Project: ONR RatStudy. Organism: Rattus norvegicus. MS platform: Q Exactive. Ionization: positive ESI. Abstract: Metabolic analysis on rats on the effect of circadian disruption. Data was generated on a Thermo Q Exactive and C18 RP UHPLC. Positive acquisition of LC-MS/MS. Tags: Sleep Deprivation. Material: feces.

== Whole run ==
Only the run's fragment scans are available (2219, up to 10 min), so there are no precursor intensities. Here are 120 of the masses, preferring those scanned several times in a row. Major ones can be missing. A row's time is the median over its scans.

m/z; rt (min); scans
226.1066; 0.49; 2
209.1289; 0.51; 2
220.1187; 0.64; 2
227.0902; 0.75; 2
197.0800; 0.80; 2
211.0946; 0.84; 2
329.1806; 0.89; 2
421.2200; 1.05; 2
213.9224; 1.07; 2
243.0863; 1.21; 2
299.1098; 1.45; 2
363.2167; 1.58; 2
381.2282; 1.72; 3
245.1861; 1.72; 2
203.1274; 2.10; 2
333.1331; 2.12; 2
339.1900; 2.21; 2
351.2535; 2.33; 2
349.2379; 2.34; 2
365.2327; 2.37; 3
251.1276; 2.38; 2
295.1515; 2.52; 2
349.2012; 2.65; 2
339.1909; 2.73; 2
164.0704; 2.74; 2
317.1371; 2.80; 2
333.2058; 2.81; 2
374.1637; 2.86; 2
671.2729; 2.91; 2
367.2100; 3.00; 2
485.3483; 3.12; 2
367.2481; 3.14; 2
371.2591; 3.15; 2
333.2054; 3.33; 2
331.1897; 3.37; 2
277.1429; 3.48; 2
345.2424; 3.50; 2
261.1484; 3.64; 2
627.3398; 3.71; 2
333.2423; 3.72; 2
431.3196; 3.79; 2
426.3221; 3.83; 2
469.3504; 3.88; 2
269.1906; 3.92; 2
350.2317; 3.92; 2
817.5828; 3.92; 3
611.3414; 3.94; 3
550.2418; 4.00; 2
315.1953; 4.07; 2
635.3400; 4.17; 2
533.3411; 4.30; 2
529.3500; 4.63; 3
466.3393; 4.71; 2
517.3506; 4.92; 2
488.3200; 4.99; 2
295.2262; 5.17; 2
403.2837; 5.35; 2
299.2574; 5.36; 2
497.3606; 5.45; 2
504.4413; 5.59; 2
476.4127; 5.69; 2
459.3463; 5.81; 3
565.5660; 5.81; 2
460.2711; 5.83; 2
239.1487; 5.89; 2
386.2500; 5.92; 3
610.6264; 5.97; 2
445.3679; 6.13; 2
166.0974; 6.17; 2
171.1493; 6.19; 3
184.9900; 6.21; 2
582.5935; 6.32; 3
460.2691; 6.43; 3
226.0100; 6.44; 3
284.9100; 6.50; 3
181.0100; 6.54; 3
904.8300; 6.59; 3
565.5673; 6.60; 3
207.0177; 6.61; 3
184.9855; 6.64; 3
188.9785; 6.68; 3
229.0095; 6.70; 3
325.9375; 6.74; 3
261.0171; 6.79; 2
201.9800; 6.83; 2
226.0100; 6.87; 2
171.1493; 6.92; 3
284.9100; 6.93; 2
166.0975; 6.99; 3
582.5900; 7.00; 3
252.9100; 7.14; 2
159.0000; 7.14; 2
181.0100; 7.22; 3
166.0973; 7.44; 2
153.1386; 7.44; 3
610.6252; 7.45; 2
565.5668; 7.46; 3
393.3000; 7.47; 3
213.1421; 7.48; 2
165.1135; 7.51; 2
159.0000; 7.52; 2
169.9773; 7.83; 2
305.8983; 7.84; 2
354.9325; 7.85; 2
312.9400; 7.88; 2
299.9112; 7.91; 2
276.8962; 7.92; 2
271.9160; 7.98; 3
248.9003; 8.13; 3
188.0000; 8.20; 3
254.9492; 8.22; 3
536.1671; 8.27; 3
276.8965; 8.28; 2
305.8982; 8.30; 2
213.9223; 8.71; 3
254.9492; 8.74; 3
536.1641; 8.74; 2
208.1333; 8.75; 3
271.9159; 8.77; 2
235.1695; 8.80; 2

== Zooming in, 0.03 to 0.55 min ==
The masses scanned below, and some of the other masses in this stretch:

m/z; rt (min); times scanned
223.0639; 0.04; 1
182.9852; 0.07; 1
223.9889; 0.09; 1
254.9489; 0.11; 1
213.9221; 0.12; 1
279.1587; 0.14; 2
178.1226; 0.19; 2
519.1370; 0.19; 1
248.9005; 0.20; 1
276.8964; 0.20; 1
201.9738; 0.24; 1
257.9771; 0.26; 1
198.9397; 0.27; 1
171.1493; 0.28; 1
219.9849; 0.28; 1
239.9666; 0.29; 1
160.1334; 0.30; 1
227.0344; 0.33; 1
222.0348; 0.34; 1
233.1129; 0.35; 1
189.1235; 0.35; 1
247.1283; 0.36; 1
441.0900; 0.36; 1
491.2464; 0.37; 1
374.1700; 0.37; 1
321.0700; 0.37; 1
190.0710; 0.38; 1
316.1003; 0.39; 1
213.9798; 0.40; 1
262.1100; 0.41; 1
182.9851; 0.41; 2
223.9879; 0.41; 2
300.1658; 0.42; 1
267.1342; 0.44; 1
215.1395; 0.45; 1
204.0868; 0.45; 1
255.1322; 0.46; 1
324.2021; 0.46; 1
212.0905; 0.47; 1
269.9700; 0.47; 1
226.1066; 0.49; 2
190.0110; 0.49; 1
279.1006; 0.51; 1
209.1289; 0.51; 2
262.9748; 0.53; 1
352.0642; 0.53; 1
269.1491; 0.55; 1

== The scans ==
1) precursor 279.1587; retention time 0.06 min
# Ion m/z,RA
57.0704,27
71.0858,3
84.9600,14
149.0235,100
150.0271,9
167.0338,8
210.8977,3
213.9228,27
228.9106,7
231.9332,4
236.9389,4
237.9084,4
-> Likely formula C16H22O4 ([M+H]+, ion C16H23O4+). A better scan would help confirm this.
Peaks: 57.0704 C4H9+; 149.0235 C8H5O3+; 167.0338 C8H7O4+

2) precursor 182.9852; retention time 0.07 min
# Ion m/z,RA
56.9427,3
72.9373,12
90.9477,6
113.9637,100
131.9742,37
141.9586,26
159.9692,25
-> Likely inorganic or metal-containing ion.

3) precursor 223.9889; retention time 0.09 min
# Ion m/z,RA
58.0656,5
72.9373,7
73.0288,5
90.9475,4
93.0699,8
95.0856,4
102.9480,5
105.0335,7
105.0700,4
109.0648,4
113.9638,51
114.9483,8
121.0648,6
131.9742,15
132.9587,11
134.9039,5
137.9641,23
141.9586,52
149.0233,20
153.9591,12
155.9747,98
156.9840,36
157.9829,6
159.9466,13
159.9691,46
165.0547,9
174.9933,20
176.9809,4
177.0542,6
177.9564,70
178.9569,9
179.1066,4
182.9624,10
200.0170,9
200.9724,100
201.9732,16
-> Likely inorganic or metal-containing ion.

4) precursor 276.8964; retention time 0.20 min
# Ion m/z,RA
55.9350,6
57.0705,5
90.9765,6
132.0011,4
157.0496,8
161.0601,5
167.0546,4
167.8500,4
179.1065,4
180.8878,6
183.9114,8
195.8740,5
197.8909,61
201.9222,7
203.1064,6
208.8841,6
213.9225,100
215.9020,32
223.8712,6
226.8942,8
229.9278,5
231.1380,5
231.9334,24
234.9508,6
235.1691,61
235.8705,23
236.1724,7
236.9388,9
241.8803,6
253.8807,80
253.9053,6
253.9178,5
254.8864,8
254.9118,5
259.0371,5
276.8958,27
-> Likely inorganic or metal-containing ion.

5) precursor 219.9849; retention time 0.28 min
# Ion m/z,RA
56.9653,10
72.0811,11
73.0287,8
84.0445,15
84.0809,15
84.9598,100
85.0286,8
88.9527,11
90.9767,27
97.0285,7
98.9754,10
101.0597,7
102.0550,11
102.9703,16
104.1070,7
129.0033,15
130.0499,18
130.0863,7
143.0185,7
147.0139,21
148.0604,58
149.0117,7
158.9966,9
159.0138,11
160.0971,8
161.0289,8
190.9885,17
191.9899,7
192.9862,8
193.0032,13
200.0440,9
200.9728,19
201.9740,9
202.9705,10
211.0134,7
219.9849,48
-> No annotation.

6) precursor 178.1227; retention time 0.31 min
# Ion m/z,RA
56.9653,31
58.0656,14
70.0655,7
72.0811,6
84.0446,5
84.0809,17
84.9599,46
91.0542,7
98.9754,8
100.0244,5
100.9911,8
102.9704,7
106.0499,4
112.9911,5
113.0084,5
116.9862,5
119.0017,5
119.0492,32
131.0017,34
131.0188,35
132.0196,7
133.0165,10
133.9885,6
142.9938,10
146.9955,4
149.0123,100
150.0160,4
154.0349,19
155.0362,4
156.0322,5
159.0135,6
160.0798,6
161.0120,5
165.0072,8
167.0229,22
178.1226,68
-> Likely formula C11H15NO ([M+H]+, ion C11H16NO+). Much of the strong signal is not assigned to this ion.

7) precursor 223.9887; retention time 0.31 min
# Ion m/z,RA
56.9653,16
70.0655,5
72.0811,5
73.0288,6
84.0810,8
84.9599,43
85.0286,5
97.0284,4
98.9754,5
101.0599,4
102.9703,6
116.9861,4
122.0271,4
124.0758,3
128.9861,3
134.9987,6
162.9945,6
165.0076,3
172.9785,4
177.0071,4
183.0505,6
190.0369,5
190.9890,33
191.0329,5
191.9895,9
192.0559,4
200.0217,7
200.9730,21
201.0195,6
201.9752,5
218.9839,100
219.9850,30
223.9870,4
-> Likely inorganic or metal-containing ion. A better scan would help confirm this.

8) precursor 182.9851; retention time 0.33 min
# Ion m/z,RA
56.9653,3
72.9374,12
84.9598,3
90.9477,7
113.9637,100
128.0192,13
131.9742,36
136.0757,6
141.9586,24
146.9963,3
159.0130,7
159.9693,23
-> Likely inorganic or metal-containing ion.

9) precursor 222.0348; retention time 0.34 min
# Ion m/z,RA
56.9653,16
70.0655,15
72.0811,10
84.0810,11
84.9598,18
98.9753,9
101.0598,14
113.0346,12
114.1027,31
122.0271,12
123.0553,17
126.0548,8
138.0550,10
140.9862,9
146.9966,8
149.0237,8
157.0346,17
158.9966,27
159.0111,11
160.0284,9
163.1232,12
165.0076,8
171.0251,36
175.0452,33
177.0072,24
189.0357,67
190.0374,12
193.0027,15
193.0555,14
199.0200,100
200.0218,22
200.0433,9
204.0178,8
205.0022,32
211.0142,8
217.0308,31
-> No annotation.

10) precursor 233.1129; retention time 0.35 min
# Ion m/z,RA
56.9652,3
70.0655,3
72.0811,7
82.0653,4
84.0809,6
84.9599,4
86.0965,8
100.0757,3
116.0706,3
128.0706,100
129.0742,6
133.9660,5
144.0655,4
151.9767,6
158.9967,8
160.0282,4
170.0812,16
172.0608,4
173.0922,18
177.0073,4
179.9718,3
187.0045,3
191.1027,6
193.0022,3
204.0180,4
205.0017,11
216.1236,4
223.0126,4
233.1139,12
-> Likely formula C9H16N2O5 ([M+H]+, ion C9H17N2O5+). Likely class: Carboxylic acids and derivatives.
Candidates for C9H16N2O5 [M+H]+, with the chance of each: N-acetyl-LL-2,6-diaminopimelic acid, CC(=O)NC(CCCC(N)C(=O)O)C(=O)O, p=0.15; other, p=0.85
Peaks: 72.0811 C4H10N+; 82.0653 C5H8N+; 84.0809 C5H10N+; 86.0965 C5H12N+; 128.0706 C6H10NO2+; 170.0812 C8H12NO3+; 173.0922 C7H13N2O3+; 191.1027 C7H15N2O4+; 233.1139 C9H17N2O5+ precursor

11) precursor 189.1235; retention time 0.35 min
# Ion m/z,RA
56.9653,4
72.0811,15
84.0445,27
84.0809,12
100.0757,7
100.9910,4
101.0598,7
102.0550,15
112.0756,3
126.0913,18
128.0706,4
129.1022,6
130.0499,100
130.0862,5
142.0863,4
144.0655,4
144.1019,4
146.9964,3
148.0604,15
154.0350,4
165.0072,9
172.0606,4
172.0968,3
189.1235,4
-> Likely formula C8H16N2O3 ([M+H]+, ion C8H17N2O3+).
Peaks: 72.0811 C4H10N+; 84.0445 C4H6NO+; 84.0809 C5H10N+; 100.0757 C5H10NO+; 101.0598 C5H9O2+; 102.0550 C4H8NO2+; 126.0913 C7H12NO+; 129.1022 C6H13N2O+; 130.0499 C5H8NO3+; 130.0862 C6H12NO2+; 144.1019 C7H14NO2+; 189.1235 C8H17N2O3+ precursor

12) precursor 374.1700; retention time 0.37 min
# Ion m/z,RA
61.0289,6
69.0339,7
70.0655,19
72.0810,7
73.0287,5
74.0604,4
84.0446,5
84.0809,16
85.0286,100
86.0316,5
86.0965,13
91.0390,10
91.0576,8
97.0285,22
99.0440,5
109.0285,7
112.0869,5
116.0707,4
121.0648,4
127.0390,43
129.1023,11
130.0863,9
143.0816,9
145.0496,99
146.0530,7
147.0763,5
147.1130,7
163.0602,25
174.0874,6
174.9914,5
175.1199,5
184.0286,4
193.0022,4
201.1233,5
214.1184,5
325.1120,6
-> Low-mass fragments fit 91.0390 C3H7O3+, 86.0965 C5H12N+, 85.0286 C4H5O2+, 84.0809 C5H10N+, 72.0810 C4H10N+, 70.0655 C4H8N+, 61.0289 C2H5O2+. Ranked ion formulas (unconfirmed): C19H24N3O5+, score 0.38.

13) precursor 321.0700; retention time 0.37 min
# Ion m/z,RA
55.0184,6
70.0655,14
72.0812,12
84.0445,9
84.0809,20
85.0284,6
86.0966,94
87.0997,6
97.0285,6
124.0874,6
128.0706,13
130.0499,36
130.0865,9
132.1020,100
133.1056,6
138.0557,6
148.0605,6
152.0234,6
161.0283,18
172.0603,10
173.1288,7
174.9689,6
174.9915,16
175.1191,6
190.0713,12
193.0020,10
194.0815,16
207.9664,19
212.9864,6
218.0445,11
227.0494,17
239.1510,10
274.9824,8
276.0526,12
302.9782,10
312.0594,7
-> Low-mass fragments fit 138.0557 C7H8NO2+, 130.0499 C5H8NO3+, 86.0966 C5H12N+, 85.0284 C4H5O2+, 84.0809 C5H10N+, 84.0445 C4H6NO+, 72.0812 C4H10N+, 70.0655 C4H8N+, 55.0184 C3H3O+.

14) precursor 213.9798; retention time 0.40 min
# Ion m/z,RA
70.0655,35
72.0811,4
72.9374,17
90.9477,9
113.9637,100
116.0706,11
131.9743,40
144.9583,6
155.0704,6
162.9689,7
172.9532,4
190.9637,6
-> Likely inorganic or metal-containing ion.

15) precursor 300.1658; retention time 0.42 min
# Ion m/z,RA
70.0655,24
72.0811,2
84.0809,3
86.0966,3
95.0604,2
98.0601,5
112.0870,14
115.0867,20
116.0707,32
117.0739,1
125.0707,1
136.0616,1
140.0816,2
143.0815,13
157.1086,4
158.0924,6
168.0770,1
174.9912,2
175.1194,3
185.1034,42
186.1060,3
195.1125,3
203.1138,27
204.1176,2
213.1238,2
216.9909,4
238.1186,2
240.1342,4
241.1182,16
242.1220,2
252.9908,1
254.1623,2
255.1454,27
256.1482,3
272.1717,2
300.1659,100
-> Likely formula C12H21N5O4 ([M+H]+, ion C12H22N5O4+).
Candidates for C12H21N5O4 [M+H]+, with the chance of each: N=C(N)NCCCC(NC=O)C(=O)N1CCCC1C(=O)O (in silico), p=0.15; other, p=0.85
Peaks: 70.0655 C4H8N+; 72.0811 C4H10N+; 84.0809 C5H10N+; 86.0966 C5H12N+; 95.0604 C5H7N2+; 98.0601 C5H8NO+; 112.0870 C5H10N3+; 115.0867 C5H11N2O+; 116.0707 C5H10NO2+; 140.0816 C6H10N3O+; 143.0815 C6H11N2O2+; 157.1086 C6H13N4O+; 158.0924 C6H12N3O2+; 175.1194 C6H15N4O2+; 185.1034 C7H13N4O2+; 195.1125 C10H15N2O2+; 203.1138 C7H15N4O3+; 238.1186 C11H16N3O3+; 240.1342 C11H18N3O3+; 241.1182 C11H17N2O4+; 254.1623 C11H20N5O2+; 255.1454 C11H19N4O3+; 300.1659 C12H22N5O4+ precursor

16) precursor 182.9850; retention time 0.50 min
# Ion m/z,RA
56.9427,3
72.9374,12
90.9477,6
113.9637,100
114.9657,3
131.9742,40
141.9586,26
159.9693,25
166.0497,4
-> Likely inorganic or metal-containing ion.

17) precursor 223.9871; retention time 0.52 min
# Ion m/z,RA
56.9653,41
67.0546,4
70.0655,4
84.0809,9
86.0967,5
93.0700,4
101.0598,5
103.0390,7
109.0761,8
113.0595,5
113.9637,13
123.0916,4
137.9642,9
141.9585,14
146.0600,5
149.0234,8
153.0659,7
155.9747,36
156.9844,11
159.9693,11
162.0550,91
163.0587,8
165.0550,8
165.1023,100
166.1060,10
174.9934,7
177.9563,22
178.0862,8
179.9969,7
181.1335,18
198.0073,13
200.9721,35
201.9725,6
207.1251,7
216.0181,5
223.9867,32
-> Likely inorganic or metal-containing ion. A better scan would help confirm this.

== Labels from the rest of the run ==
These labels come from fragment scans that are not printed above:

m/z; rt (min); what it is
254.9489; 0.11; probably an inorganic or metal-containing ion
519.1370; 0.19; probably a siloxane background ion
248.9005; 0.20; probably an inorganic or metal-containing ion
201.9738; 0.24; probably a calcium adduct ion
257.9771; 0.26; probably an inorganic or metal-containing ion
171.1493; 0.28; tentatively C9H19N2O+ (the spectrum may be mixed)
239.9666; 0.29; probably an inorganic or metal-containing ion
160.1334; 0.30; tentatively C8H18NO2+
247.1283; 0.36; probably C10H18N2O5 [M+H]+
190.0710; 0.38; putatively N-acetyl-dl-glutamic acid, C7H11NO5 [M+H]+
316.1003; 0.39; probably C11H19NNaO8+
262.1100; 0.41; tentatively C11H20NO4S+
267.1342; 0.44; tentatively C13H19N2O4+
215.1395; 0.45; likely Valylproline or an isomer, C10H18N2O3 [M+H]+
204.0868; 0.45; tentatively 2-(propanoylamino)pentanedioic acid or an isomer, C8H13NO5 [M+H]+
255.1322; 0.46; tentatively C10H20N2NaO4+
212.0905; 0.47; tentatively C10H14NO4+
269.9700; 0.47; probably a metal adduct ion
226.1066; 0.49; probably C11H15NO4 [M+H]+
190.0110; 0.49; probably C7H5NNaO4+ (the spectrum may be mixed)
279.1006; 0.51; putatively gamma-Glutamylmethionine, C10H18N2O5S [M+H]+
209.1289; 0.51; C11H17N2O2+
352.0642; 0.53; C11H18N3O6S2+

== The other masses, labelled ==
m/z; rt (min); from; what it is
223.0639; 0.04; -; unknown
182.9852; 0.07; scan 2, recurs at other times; probably an inorganic or metal-containing ion (perhaps background, or a peak's tail)
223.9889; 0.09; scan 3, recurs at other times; probably an inorganic or metal-containing ion (perhaps background, or a peak's tail)
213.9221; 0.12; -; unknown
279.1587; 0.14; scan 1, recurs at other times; probably C16H22O4 [M+H]+ (perhaps background, or a peak's tail)
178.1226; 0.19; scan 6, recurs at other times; probably C11H15NO [M+H]+ (the spectrum may be mixed) (perhaps background, or a peak's tail)
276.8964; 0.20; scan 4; probably an inorganic or metal-containing ion
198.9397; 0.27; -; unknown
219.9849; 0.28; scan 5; unknown
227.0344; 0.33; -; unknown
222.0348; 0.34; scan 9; unknown
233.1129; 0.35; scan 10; probably C9H16N2O5 [M+H]+
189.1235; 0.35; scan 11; probably C8H16N2O3 [M+H]+
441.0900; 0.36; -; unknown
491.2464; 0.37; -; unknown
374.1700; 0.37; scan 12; unknown
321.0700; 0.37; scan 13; unknown
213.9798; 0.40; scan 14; probably an inorganic or metal-containing ion
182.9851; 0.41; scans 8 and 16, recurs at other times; probably an inorganic or metal-containing ion (perhaps background, or a peak's tail)
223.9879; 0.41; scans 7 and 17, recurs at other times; probably an inorganic or metal-containing ion (perhaps background, or a peak's tail)
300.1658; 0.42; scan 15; probably C12H21N5O4 [M+H]+
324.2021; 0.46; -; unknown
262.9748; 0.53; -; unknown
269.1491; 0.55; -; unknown